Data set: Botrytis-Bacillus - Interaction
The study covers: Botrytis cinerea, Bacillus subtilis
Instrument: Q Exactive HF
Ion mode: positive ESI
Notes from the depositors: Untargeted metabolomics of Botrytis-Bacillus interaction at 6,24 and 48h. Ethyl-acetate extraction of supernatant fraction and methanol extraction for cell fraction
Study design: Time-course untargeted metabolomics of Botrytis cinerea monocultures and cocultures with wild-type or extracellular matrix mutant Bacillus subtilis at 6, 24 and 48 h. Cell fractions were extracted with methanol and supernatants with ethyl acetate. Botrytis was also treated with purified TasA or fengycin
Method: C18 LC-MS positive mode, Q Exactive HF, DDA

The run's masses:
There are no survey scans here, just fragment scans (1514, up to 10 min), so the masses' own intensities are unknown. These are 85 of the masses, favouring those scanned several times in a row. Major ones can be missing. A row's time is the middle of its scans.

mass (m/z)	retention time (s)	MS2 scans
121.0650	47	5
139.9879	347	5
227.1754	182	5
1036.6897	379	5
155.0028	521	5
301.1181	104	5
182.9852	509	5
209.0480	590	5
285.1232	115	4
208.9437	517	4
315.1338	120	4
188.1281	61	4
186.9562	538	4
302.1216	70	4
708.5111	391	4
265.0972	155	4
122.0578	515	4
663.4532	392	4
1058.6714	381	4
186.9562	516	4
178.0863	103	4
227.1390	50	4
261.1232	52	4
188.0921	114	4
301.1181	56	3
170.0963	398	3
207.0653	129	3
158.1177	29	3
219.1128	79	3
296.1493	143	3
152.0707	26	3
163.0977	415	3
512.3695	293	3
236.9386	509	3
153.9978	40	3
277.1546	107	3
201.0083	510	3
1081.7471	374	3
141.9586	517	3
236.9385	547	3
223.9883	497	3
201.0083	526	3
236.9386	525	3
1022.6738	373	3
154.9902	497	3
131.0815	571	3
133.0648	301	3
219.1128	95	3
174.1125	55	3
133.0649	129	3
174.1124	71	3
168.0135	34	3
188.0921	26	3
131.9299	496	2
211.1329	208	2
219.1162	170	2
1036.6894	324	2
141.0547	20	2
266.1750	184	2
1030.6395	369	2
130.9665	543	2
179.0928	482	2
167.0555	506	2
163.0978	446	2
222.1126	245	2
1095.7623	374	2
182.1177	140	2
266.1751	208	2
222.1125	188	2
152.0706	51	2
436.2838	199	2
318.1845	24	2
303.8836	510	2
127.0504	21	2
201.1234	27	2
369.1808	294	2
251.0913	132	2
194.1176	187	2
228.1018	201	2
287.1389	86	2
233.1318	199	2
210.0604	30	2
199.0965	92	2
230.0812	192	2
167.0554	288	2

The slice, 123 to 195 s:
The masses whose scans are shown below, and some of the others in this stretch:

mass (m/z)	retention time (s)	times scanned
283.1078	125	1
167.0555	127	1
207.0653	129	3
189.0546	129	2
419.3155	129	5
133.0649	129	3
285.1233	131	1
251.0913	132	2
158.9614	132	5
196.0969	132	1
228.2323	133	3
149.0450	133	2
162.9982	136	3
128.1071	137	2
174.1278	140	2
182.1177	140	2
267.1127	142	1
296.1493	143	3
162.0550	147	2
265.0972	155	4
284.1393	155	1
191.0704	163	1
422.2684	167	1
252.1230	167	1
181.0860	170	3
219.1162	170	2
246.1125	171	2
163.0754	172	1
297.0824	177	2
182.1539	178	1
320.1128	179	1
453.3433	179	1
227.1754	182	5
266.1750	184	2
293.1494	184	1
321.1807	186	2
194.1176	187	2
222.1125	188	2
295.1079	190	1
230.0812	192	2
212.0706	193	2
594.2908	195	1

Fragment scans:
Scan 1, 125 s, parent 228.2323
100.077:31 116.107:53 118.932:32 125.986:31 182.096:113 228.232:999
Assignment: The ion is C14H30NO+. This scan alone may not settle the call.

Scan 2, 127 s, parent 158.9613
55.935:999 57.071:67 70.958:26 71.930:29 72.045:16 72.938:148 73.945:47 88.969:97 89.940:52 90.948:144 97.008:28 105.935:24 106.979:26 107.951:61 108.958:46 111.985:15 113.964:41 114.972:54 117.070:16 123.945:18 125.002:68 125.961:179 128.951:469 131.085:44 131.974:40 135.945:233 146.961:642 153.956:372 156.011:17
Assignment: Reads as salt cluster ion. Confidence 0.80.

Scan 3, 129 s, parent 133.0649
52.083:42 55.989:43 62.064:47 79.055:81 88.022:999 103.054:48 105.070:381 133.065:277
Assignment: The ion is C9H9O+. Some main peaks are unassigned, so the spectrum may be mixed.

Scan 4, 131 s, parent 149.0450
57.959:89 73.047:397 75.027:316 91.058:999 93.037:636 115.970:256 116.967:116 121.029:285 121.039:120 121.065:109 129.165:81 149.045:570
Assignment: Not annotated.

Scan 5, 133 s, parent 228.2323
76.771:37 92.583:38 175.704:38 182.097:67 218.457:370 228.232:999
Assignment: Best ion formula, uncertain: C14H30NO+. This scan alone may not settle the call.

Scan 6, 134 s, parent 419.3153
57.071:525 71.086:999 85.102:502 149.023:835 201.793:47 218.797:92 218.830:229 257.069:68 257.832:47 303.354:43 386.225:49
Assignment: C26H43O4+; most likely C26H42O4 as [M+H]+. No structure assigned. Confidence 0.96. Class: Benzene and substituted derivatives.
Fragment ions:
- 149.023 = C8H5O3+
- 85.102 = C6H13+
- 71.086 = C5H11+
- 57.071 = C4H9+

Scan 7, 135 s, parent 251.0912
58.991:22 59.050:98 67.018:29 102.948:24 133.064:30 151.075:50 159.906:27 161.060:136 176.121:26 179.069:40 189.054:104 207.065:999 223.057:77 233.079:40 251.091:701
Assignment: C13H15O5+; most likely C13H14O5 as [M+H]+. No structure assigned. Confidence 0.82.
Fragment ions:
- 251.091 = precursor
- 207.065 = C11H11O4+ (loss of C2H4O)
- 189.054 = C11H9O3+ (loss of C2H6O2)
- 161.060 = C10H9O2+ (loss of C3H6O3)
- 151.075 = C9H11O2+
- 59.050 = C3H7O+

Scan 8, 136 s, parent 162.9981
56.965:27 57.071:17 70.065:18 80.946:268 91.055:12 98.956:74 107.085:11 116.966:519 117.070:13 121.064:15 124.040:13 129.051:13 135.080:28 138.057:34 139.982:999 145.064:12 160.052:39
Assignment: Reads as inorganic or metal-containing ion. Confidence 0.80.

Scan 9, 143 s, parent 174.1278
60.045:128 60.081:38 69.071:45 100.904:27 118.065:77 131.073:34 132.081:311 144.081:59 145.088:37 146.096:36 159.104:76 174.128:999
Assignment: [M+H]+ of C12H15N, probably 2,2,4-Trimethyl-1,2-dihydroquinoline, CC1=CC(C)(C)Nc2ccccc21. Confidence 0.82.
Ranked candidates for C12H15N [M+H]+:
- 2,2,4-Trimethyl-1,2-dihydroquinoline, CC1=CC(C)(C)Nc2ccccc21, p=0.82
- not listed, p=0.18
Fragment ions:
- 174.128 = precursor
- 159.104 = C11H13N+•
- 146.096 = C10H12N+ (loss of C2H4)
- 145.088 = C10H11N+•
- 144.081 = C10H10N+ (loss of C2H6)
- 132.081 = C9H10N+ (loss of C3H6)
- 131.073 = C9H9N+•
- 118.065 = C8H8N+ (loss of C4H8)
- 69.071 = C5H9+
- 60.081 = C3H10N+

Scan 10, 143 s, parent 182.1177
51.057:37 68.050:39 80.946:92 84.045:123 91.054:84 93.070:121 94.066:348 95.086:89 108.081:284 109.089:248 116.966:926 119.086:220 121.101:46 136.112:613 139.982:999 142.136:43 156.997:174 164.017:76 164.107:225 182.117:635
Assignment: The ion is C10H16NO2+. Confidence 1.00.
Fragment ions:
- 182.117 = precursor
- 164.107 = C10H14NO+ (loss of H2O)
- 136.112 = C9H14N+ (loss of CH2O2)
- 121.101 = C9H13+ (loss of CH3NO2)
- 119.086 = C9H11+ (loss of CH5NO2)
- 108.081 = C7H10N+ (loss of C3H6O2)
- 95.086 = C7H11+ (loss of C3H5NO2)
- 94.066 = C6H8N+ (loss of C4H8O2)
- 93.070 = C7H9+ (loss of C3H7NO2)
- 91.054 = C7H7+ (loss of C3H9NO2)
- 84.045 = C4H6NO+ (loss of C6H10O)

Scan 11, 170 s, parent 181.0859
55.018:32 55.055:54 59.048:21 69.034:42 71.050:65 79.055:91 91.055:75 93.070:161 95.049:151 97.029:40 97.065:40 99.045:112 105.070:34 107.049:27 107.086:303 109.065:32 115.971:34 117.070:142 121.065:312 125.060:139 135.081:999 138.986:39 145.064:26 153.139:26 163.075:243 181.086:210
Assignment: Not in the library, but it fragments like Terrein (CCCC1CC(=O)C(=O)C1=O) offset by +26.0157 = +C2H2. That gives C10H12O3 ([M+H]+). The scaffold is a hypothesis.
Fragment ions:
- 181.086 = precursor
- 163.075 = C10H11O2+ (loss of H2O)
- 145.064 = C10H9O+ (loss of 2 H2O)
- 135.081 = C9H11O+ (loss of CH2O2)
- 121.065 = C8H9O+ (loss of C2H4O2)
- 117.070 = C9H9+ (loss of CH2O2 + H2O)
- 109.065 = C7H9O+ (loss of C3H4O2)
- 107.086 = C8H11+ (loss of C2H2O3)
- 107.049 = C7H7O+ (loss of C3H6O2)
- 105.070 = C8H9+ (loss of C2H4O3)
- 97.065 = C6H9O+ (loss of C4H4O2)
- 97.029 = C5H5O2+ (loss of C5H8O)
- 95.049 = C6H7O+ (loss of C4H6O2)
- 93.070 = C7H9+ (loss of C3H4O3)
- 91.055 = C7H7+ (loss of C3H6O3)
- 79.055 = C6H7+
- 71.050 = C4H7O+
- 69.034 = C4H5O+
- 55.055 = C4H7+
- 55.018 = C3H3O+

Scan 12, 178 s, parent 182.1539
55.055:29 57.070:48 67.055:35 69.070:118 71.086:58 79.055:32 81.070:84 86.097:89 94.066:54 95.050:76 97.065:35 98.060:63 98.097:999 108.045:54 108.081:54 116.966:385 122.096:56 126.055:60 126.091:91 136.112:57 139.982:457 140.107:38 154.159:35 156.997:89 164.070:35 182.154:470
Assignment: The ion is C11H20NO+. May be an in-source fragment. Confidence 0.97.
Fragment ions:
- 182.154 = precursor
- 136.112 = C9H14N+ (loss of C2H6O)
- 126.091 = C7H12NO+ (loss of C4H8)
- 122.096 = C8H12N+ (loss of C3H8O)
- 108.081 = C7H10N+ (loss of C4H10O)
- 98.097 = C6H12N+ (loss of C5H8O)
- 98.060 = C5H8NO+ (loss of C6H12)
- 95.050 = C6H7O+ (loss of C5H13N)
- 94.066 = C6H8N+ (loss of C5H12O)
- 86.097 = C5H12N+ (loss of C6H8O)
- 81.070 = C6H9+
- 71.086 = C5H11+
- 69.070 = C5H9+
- 57.070 = C4H9+

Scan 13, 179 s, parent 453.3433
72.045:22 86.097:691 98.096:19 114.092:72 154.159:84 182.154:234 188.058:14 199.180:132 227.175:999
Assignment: The ion is C24H45N4O4+. Confidence 0.99. Class: Carboxylic acids and derivatives.
Fragment ions:
- 227.175 = C12H23N2O2+
- 199.180 = C11H23N2O+
- 182.154 = C11H20NO+
- 154.159 = C10H20N+
- 114.092 = C6H12NO+
- 86.097 = C5H12N+

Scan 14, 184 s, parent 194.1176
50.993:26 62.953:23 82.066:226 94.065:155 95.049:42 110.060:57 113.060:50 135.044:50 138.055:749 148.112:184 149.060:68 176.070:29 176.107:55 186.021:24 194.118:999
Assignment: The ion is C11H16NO2+. May be an in-source fragment. Confidence 1.00.
Fragment ions:
- 194.118 = precursor
- 176.107 = C11H14NO+ (loss of H2O)
- 149.060 = C9H9O2+ (loss of C2H7N)
- 148.112 = C10H14N+ (loss of CH2O2)
- 138.055 = C7H8NO2+ (loss of C4H8)
- 135.044 = C8H7O2+ (loss of C3H9N)
- 113.060 = C6H9O2+ (loss of C5H7N)
- 110.060 = C6H8NO+ (loss of C5H8O)
- 95.049 = C6H7O+ (loss of C5H9NO)
- 94.065 = C6H8N+
- 82.066 = C5H8N+

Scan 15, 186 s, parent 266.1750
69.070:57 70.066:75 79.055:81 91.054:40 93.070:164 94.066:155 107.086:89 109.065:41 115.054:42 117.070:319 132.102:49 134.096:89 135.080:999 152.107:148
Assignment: The ion is C15H24NO3+. Confidence 1.00.
Fragment ions:
- 152.107 = C9H14NO+
- 135.080 = C9H11O+
- 134.096 = C9H12N+
- 132.102 = C6H14NO2+
- 117.070 = C9H9+
- 115.054 = C9H7+
- 109.065 = C7H9O+
- 107.086 = C8H11+
- 94.066 = C6H8N+
- 93.070 = C7H9+
- 79.055 = C6H7+
- 70.066 = C4H8N+
- 69.070 = C5H9+

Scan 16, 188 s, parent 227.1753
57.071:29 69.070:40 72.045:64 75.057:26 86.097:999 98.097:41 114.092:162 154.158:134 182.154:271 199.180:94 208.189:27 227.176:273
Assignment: The ion is C12H23N2O2+. Confidence 1.00. Class: Carboxylic acids and derivatives.
Fragment ions:
- 227.176 = precursor
- 199.180 = C11H23N2O+ (loss of CO)
- 182.154 = C11H20NO+ (loss of CH3NO)
- 154.158 = C10H20N+ (loss of C2H3NO2)
- 114.092 = C6H12NO+
- 98.097 = C6H12N+
- 86.097 = C5H12N+
- 72.045 = C3H6NO+
- 69.070 = C5H9+

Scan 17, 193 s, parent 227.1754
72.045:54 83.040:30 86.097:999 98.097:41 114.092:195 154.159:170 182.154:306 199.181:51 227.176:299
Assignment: The ion is C12H23N2O2+. Confidence 1.00. Class: Carboxylic acids and derivatives.
Fragment ions:
- 227.176 = precursor
- 199.181 = C11H23N2O+ (loss of CO)
- 182.154 = C11H20NO+ (loss of CH3NO)
- 154.159 = C10H20N+ (loss of C2H3NO2)
- 114.092 = C6H12NO+
- 98.097 = C6H12N+
- 86.097 = C5H12N+
- 72.045 = C3H6NO+

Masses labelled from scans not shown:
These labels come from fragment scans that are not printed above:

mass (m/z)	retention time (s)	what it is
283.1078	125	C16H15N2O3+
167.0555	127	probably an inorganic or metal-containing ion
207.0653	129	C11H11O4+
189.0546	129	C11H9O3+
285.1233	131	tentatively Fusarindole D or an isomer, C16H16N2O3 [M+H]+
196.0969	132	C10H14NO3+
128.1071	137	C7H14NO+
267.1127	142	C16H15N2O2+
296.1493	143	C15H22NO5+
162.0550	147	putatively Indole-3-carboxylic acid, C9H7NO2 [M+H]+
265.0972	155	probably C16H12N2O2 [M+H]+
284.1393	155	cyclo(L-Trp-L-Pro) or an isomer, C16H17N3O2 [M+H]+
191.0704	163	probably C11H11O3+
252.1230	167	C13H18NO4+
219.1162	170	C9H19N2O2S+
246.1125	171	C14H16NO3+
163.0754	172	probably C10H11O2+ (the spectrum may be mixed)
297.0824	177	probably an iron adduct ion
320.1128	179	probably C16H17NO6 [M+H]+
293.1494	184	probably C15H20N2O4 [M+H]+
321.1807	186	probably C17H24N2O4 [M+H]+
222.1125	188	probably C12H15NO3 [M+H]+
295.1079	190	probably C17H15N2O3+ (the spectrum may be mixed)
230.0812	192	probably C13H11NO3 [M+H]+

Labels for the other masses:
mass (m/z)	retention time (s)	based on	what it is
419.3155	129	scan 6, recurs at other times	probably C26H42O4 [M+H]+ (perhaps background, or a peak's tail)
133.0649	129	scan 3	probably C9H9O+ (the spectrum may be mixed)
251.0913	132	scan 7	probably C13H14O5 [M+H]+
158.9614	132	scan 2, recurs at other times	probably a salt cluster ion (perhaps background, or a peak's tail)
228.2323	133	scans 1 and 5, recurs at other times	probably C14H30NO+ (perhaps background, or a peak's tail)
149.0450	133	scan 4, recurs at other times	unassigned (perhaps background, or a peak's tail)
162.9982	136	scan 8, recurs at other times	probably an inorganic or metal-containing ion (perhaps background, or a peak's tail)
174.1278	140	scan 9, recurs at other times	likely 2,2,4-Trimethyl-1,2-dihydroquinoline, C12H15N [M+H]+, usually a lab contaminant (perhaps background, or a peak's tail)
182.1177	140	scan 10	C10H16NO2+
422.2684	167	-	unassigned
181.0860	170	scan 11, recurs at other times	probably C10H12O3 [M+H]+ (perhaps background, or a peak's tail)
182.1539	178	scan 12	C11H20NO+
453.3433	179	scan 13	C24H45N4O4+
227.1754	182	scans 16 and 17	C12H23N2O2+
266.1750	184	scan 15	C15H24NO3+
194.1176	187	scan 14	C11H16NO2+
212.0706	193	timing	probably [M+H-H2O]+ of the molecule that gives 230.0812 (C13H11NO3)
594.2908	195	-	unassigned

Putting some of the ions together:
- At 192 s, 2 masses probably come from one molecule, C13H11NO3: 230.0812 [M+H]+ and 212.0706 [M+H-H2O]+.